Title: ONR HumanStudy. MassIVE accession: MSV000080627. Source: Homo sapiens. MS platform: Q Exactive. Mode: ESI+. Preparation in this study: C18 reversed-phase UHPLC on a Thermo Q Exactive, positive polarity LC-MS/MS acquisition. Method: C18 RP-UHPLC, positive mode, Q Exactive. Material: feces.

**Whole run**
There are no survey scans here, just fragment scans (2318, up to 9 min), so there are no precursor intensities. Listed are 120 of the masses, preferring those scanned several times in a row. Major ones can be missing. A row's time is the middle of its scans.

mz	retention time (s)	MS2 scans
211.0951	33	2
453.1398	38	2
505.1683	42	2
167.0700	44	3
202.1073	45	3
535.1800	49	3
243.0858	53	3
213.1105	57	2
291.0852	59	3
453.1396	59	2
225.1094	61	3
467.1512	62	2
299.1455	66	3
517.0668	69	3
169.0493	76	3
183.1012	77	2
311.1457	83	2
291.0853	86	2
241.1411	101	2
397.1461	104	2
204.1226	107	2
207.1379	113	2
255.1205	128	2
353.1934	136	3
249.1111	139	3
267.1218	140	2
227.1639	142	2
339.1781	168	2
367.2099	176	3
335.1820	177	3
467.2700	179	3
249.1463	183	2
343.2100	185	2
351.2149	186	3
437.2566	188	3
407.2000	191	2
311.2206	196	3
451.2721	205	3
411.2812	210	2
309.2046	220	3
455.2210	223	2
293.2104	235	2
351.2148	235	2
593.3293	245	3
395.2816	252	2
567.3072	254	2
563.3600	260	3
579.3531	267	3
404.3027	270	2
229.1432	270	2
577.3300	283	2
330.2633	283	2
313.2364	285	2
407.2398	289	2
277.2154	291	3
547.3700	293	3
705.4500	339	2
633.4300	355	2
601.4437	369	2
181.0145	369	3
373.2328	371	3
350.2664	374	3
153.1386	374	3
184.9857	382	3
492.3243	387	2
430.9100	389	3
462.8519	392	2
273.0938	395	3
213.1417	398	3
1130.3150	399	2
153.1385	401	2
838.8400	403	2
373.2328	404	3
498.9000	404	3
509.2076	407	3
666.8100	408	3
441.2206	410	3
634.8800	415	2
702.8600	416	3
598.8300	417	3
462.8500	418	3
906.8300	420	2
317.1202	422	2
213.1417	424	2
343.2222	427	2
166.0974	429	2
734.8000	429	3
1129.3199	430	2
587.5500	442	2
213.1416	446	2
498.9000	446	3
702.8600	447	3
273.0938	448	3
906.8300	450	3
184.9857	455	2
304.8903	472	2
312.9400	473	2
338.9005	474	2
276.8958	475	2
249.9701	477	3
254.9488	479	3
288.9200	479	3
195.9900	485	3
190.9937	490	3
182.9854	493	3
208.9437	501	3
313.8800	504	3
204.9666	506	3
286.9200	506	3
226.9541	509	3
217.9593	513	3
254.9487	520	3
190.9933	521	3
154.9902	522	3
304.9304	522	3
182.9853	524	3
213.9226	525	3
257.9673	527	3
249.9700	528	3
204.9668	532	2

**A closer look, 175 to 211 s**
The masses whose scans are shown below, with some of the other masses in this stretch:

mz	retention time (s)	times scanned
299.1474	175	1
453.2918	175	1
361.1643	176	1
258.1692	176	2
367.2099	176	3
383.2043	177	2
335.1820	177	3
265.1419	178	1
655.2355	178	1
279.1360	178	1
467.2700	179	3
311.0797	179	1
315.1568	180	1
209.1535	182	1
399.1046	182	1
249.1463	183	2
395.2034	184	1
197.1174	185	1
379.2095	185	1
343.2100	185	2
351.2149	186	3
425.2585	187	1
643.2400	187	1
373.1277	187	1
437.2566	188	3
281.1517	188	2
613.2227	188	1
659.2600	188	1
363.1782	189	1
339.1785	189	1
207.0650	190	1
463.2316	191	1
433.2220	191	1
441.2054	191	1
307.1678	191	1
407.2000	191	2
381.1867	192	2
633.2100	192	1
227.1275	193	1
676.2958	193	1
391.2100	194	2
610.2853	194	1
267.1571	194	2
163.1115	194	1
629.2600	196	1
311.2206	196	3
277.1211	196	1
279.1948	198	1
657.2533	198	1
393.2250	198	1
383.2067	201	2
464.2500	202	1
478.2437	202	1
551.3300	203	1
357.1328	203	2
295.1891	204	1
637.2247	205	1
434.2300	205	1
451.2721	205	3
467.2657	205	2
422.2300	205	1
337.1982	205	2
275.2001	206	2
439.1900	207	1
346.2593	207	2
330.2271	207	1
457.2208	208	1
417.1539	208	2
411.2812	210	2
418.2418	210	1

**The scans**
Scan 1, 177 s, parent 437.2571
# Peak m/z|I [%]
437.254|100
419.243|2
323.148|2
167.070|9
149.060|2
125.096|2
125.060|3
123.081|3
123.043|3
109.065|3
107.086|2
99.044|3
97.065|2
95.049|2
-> Small ions: 109.065 C7H9O+, 107.086 C8H11+. Tentative formulas, best first: C21H41O7S+ 0.14. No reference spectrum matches.

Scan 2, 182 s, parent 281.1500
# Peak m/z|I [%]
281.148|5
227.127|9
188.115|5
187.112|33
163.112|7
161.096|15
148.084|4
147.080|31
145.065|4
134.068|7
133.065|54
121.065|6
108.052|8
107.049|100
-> Tentative formulas, best first: C14H21N2O4+ 0.28. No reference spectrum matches.

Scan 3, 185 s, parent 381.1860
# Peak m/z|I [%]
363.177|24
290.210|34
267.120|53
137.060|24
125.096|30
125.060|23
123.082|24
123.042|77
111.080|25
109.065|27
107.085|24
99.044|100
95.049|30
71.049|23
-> Neutral losses: H2O to 363.177. Small ions: 107.085 C8H11+. Tentative formulas, best first: C18H30NaO7+ 0.09. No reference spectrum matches.

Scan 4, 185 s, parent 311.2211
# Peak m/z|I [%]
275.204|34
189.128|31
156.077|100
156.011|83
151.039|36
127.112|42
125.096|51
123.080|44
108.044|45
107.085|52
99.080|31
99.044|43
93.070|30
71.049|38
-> Tentative composition C18H31O4+.
Fragment ions:
  151.039 C8H7O3+
  127.112 C8H15O+
  107.085 C8H11+
  99.080 C6H11O+
  99.044 C5H7O2+
  93.070 C7H9+
  71.049 C4H7O+

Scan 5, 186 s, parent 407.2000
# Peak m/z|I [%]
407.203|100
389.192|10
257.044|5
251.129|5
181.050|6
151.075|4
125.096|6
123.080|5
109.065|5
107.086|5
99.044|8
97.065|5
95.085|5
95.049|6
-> Small ions: 107.086 C8H11+, 95.085 C7H11+. Tentative formulas, best first: C17H31N2O9+ 0.31. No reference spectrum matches.

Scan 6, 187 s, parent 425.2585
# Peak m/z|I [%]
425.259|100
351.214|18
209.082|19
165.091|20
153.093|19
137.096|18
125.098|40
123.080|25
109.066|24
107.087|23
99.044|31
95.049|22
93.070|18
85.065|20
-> Small ions: 109.066 C7H9O+, 107.087 C8H11+, 93.070 C7H9+. Formula: undetermined. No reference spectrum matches.

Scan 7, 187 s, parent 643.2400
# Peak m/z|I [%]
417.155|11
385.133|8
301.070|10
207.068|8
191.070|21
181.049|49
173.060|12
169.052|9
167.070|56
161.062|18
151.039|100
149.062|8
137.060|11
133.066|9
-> Likely formula C33H38O13 ([M+H]+, ion C33H39O13+). Class: Tannins.
Fragment ions:
  417.155 C22H25O8+
  385.133 C14H25O12+
  301.070 C16H13O6+
  191.070 C11H11O3+
  181.049 C9H9O4+
  173.060 C11H9O2+
  167.070 C9H11O3+
  151.039 C8H7O3+
  137.060 C8H9O2+

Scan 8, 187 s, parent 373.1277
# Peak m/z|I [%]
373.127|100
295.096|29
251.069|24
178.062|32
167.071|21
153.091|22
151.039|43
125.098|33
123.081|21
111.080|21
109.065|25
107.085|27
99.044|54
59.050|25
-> Tentative composition C20H21O7+. A better scan would help confirm this.
Fragment ions:
  373.127 C20H21O7+ precursor
  295.096 C18H15O4+ (loss of C2H6O3)
  251.069 C16H11O3+
  178.062 C10H10O3+•
  167.071 C9H11O3+
  153.091 C9H13O2+
  151.039 C8H7O3+
  111.080 C7H11O+
  109.065 C7H9O+
  107.085 C8H11+
  99.044 C5H7O2+
  59.050 C3H7O+

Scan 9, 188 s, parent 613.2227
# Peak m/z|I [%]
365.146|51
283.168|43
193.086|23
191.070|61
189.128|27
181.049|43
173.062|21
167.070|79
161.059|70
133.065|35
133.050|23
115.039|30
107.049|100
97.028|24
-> Likely formula C32H36O12 ([M+H]+, ion C32H37O12+). A better scan would help confirm this.
Fragment ions:
  365.146 C15H25O10+
  283.168 C19H23O2+
  193.086 C11H13O3+
  191.070 C11H11O3+
  189.128 C13H17O+
  181.049 C9H9O4+
  167.070 C9H11O3+
  161.059 C10H9O2+
  133.065 C9H9O+
  133.050 C5H9O4+
  115.039 C5H7O3+
  107.049 C7H7O+
  97.028 C5H5O2+

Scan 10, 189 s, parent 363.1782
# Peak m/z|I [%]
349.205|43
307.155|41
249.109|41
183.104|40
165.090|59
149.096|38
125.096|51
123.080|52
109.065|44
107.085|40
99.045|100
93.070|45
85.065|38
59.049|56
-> Ion formula C18H28NaO6+; adduct and structure open. This ion alone may not settle the call.
Fragment ions:
  307.155 C17H23O5+
  249.109 C12H18NaO4+
  165.090 C10H13O2+
  149.096 C10H13O+
  109.065 C7H9O+
  107.085 C8H11+
  99.045 C5H7O2+
  93.070 C7H9+
  85.065 C5H9O+
  59.049 C3H7O+

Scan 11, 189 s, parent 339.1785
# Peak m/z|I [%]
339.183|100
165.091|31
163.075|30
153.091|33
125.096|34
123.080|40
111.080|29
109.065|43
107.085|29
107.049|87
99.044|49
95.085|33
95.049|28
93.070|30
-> Likely formula C18H26O6 ([M+H]+, ion C18H27O6+).
Fragment ions:
  339.183 C18H27O6+ precursor
  165.091 C10H13O2+
  163.075 C10H11O2+
  153.091 C9H13O2+
  111.080 C7H11O+
  109.065 C7H9O+
  107.085 C8H11+
  107.049 C7H7O+
  99.044 C5H7O2+
  95.085 C7H11+
  95.049 C6H7O+
  93.070 C7H9+

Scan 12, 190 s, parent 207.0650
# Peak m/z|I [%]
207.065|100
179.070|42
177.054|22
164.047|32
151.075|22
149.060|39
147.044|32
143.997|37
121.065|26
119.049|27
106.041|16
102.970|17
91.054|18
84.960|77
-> Tentative composition C11H11O4+.
Fragment ions:
  207.065 C11H11O4+ precursor
  179.070 C10H11O3+ (loss of CO)
  177.054 C10H9O3+ (loss of CH2O)
  164.047 C9H8O3+•
  151.075 C9H11O2+ (loss of C2O2)
  149.060 C9H9O2+ (loss of C2H2O2)
  147.044 C9H7O2+ (loss of C2H4O2)
  121.065 C8H9O+ (loss of C3H2O3)
  119.049 C8H7O+ (loss of C3H4O3)
  106.041 C7H6O+•
  91.054 C7H7+

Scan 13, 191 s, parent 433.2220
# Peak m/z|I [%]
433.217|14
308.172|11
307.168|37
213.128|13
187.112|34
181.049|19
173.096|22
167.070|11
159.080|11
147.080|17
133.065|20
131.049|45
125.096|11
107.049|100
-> Likely formula C24H32O7 ([M+H]+, ion C24H33O7+).
Fragment ions:
  433.217 C24H33O7+ precursor
  307.168 C21H23O2+
  213.128 C15H17O+
  187.112 C13H15O+
  181.049 C9H9O4+
  173.096 C12H13O+
  167.070 C9H11O3+
  159.080 C11H11O+
  147.080 C10H11O+
  133.065 C9H9O+
  131.049 C9H7O+
  107.049 C7H7O+

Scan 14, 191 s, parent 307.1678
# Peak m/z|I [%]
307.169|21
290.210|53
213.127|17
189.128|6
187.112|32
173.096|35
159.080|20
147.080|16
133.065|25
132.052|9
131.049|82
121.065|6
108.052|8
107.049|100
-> Ion formula C21H23O2+; adduct and structure open.
Fragment ions:
  307.169 C21H23O2+ precursor
  213.127 C15H17O+ (loss of C6H6O)
  189.128 C13H17O+
  187.112 C13H15O+
  173.096 C12H13O+
  159.080 C11H11O+
  147.080 C10H11O+
  133.065 C9H9O+
  131.049 C9H7O+
  121.065 C8H9O+
  107.049 C7H7O+

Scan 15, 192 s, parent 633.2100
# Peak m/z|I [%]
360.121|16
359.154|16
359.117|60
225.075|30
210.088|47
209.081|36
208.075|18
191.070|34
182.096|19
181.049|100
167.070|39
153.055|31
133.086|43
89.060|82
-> Small ions: 89.060 C4H9O2+. Possible markers: 89.060 (polyethylene glycol unit). Formula: undetermined. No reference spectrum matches.

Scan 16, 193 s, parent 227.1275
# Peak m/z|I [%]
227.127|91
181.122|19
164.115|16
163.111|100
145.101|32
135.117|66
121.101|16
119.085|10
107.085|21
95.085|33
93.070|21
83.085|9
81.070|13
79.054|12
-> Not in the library, but it fragments like Dodecanedioic acid (O=C(O)CCCCCCCCCCC(=O)O) offset by -4.0313 = -H4. That gives C12H18O4 ([M+H]+). The formula is firmer than the structure.
Fragment ions:
  227.127 C12H19O4+ precursor
  181.122 C11H17O2+ (loss of CH2O2)
  163.111 C11H15O+ (loss of CH2O2 + H2O)
  145.101 C11H13+
  135.117 C10H15+ (loss of C2H4O4)
  119.085 C9H11+
  107.085 C8H11+
  95.085 C7H11+
  93.070 C7H9+
  83.085 C6H11+
  81.070 C6H9+
  79.054 C6H7+

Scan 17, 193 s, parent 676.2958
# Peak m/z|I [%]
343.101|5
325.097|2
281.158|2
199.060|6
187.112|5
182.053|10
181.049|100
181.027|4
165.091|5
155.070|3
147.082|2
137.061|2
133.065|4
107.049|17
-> Likely formula C34H42O13 ([M+NH4]+, ion C34H46NO13+).
Fragment ions:
  343.101 C15H19O9+
  199.060 C9H11O5+
  187.112 C13H15O+
  181.049 C9H9O4+
  165.091 C10H13O2+
  107.049 C7H7O+
Ranked candidates for C34H42O13 [M+NH4]+:
  COc1cc(C(=O)OCC2OC(OC(CCc3ccc(O)cc3)CC(O)CCc3ccc(O)cc3)C(O)C(O)C2O)cc(OC)c1O (in silico): 0.17
  other: 0.83

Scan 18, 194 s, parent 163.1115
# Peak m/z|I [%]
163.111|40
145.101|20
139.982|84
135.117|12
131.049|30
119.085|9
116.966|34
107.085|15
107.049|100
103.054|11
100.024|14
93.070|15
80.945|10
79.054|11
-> Ion formula C11H15O+; adduct and structure open.
Fragment ions:
  163.111 C11H15O+ precursor
  145.101 C11H13+ (loss of H2O)
  135.117 C10H15+ (loss of CO)
  119.085 C9H11+ (loss of C2H4O)
  107.085 C8H11+ (loss of C3H4O)
  107.049 C7H7O+ (loss of C4H8)
  103.054 C8H7+ (loss of C3H8O)
  93.070 C7H9+ (loss of C4H6O)
  79.054 C6H7+ (loss of C5H8O)

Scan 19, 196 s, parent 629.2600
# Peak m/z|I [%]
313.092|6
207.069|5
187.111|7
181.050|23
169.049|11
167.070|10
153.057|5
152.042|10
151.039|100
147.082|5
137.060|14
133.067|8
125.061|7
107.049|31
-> Likely formula C33H40O12 ([M+H]+, ion C33H41O12+).
Fragment ions:
  313.092 C14H17O8+
  187.111 C13H15O+
  181.050 C9H9O4+
  169.049 C8H9O4+
  167.070 C9H11O3+
  151.039 C8H7O3+
  137.060 C8H9O2+
  107.049 C7H7O+
Ranked candidates for C33H40O12 [M+H]+:
  COc1cc(C(=O)OCC2OC(OC(CCc3ccc(O)cc3)CC(O)CCc3ccc(O)cc3)C(O)C(O)C2O)ccc1O (in silico): 0.19
  other: 0.81

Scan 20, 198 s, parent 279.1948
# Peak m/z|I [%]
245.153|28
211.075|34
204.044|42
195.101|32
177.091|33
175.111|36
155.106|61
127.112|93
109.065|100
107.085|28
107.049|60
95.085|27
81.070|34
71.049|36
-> Ion formula C17H27O3+; adduct and structure open.
Fragment ions:
  245.153 C16H21O2+
  195.101 C11H15O3+ (loss of C6H12)
  177.091 C11H13O2+
  175.111 C12H15O+
  155.106 C9H15O2+
  127.112 C8H15O+
  109.065 C7H9O+
  107.085 C8H11+
  107.049 C7H7O+
  95.085 C7H11+
  81.070 C6H9+
  71.049 C4H7O+

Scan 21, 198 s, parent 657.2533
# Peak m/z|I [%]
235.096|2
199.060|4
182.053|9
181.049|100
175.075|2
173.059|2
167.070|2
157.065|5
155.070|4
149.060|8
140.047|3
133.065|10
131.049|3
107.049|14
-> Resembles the [M+H]+ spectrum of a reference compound (O=C(CCc1ccc(O)cc1)CC(CCc1ccc(O)cc1)OC1OC(COC(=O)C=Cc2ccc(O)cc2)C(O)C(O)C1O, m/z 623.2487); the precursor differs by +H2O2. That gives C34H40O13 ([M+H]+). Reads as two hydroxyls across a double bond.
Fragment ions:
  199.060 C9H11O5+
  181.049 C9H9O4+
  175.075 C11H11O2+
  173.059 C11H9O2+
  167.070 C9H11O3+
  157.065 C11H9O+
  149.060 C9H9O2+
  133.065 C9H9O+
  131.049 C9H7O+
  107.049 C7H7O+

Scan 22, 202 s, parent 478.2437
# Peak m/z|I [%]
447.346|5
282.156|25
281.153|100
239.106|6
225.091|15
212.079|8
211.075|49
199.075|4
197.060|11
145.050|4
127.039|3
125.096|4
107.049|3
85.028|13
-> Likely formula C25H32O8 ([M+NH4]+, ion C25H36NO8+).
Fragment ions:
  281.153 C19H21O2+
  239.106 C16H15O2+
  225.091 C15H13O2+
  211.075 C14H11O2+
  199.075 C13H11O2+
  197.060 C13H9O2+
  85.028 C4H5O2+

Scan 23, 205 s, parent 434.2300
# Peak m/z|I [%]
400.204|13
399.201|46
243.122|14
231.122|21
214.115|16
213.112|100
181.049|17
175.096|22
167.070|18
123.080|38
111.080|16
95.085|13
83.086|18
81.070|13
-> Small ions: 95.085 C7H11+, 83.086 C6H11+, 81.070 C6H9+. Formula: undetermined. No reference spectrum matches.

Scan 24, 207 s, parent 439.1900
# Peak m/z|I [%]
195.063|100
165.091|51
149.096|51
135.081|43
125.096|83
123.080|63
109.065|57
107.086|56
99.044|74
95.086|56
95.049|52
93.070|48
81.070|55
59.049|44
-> Small ions: 107.086 C8H11+, 95.086 C7H11+, 93.070 C7H9+, 81.070 C6H9+, 59.049 C3H7O+. Formula: undetermined. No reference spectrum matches.

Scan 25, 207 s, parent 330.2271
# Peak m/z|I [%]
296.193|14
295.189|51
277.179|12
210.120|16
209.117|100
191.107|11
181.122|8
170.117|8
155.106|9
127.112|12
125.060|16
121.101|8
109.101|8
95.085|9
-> Likely formula C17H28O5 ([M+NH4]+, ion C17H32NO5+). Much of the strong signal is not assigned to this ion.

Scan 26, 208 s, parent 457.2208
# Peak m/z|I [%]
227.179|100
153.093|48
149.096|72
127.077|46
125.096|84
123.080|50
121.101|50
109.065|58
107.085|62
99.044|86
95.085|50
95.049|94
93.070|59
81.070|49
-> Ion formula C26H33O7+; adduct and structure open. A better scan would help confirm this.
Fragment ions:
  227.179 C17H23+
  149.096 C10H13O+
  109.065 C7H9O+
  107.085 C8H11+
  99.044 C5H7O2+
  95.085 C7H11+
  95.049 C6H7O+
  93.070 C7H9+
  81.070 C6H9+

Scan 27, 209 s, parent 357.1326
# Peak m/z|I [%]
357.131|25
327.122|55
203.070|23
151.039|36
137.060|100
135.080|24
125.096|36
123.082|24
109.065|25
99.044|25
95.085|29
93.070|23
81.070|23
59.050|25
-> Likely formula C20H20O6 ([M+H]+, ion C20H21O6+). A better scan would help confirm this.
Fragment ions:
  357.131 C20H21O6+ precursor
  327.122 C19H19O5+ (loss of CH2O)
  203.070 C12H11O3+
  151.039 C8H7O3+
  137.060 C8H9O2+
  135.080 C9H11O+
  109.065 C7H9O+
  99.044 C5H7O2+
  95.085 C7H11+
  93.070 C7H9+
  81.070 C6H9+
  59.050 C3H7O+
Ranked candidates for C20H20O6 [M+H]+:
  Balanophonin, COc1cc(C2Oc3c(OC)cc(C=CC=O)cc3C2CO)ccc1O: 0.12
  other: 0.88

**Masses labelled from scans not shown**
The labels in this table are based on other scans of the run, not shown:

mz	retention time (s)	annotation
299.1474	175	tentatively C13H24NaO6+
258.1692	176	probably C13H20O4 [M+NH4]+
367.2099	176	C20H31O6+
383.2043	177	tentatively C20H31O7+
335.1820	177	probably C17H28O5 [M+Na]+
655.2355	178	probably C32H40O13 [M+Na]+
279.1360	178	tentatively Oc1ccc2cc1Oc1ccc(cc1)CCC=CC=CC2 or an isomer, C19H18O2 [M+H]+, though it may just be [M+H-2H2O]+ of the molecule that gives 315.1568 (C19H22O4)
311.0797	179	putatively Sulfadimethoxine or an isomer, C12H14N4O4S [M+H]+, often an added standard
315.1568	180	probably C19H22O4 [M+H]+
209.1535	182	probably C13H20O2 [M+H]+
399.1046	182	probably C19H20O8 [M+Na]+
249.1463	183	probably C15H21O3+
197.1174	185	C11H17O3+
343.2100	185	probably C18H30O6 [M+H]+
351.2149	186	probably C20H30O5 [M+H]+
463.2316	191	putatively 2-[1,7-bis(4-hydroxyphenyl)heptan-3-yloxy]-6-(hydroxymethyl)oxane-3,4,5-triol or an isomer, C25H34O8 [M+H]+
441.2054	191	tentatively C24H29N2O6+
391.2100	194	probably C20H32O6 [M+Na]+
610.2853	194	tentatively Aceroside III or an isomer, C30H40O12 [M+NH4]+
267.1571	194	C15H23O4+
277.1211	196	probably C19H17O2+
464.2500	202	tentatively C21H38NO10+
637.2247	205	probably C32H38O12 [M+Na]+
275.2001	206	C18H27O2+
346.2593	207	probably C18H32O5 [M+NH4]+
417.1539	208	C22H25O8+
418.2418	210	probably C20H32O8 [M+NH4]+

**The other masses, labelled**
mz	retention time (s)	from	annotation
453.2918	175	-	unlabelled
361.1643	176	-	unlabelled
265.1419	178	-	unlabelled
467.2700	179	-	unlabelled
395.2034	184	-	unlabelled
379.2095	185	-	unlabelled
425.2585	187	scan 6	unlabelled
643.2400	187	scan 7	probably C33H38O13 [M+H]+
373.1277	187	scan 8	tentatively C20H21O7+
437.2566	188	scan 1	unlabelled
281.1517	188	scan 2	unlabelled
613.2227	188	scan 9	probably C32H36O12 [M+H]+
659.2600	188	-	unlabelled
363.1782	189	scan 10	probably C18H28NaO6+
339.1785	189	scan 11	probably C18H26O6 [M+H]+
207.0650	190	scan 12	tentatively C11H11O4+
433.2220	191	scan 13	probably C24H32O7 [M+H]+
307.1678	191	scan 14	C21H23O2+
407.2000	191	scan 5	unlabelled
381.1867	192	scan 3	unlabelled
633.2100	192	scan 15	unlabelled
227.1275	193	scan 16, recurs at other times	probably C12H18O4 [M+H]+ (perhaps background, or a peak's tail)
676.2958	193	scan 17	probably C34H42O13 [M+NH4]+
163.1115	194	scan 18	C11H15O+
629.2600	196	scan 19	probably C33H40O12 [M+H]+
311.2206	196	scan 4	tentatively C18H31O4+
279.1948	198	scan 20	C17H27O3+
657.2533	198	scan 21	probably C34H40O13 [M+H]+
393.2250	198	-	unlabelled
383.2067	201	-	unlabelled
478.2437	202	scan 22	probably C25H32O8 [M+NH4]+
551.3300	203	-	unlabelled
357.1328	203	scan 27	probably C20H20O6 [M+H]+
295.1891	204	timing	probably [M+H-H2O]+ of the molecule that gives 330.2271 (C17H28O5)
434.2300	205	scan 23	unlabelled
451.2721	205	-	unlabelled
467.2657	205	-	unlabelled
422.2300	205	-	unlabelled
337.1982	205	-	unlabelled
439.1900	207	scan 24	unlabelled
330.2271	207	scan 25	probably C17H28O5 [M+NH4]+ (the spectrum may be mixed)
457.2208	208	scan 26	probably C26H33O7+
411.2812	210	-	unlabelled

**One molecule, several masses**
- At 207 s, 2 masses probably come from one molecule, C17H28O5: 330.2271 [M+NH4]+ and 295.1891 [M+H-H2O]+.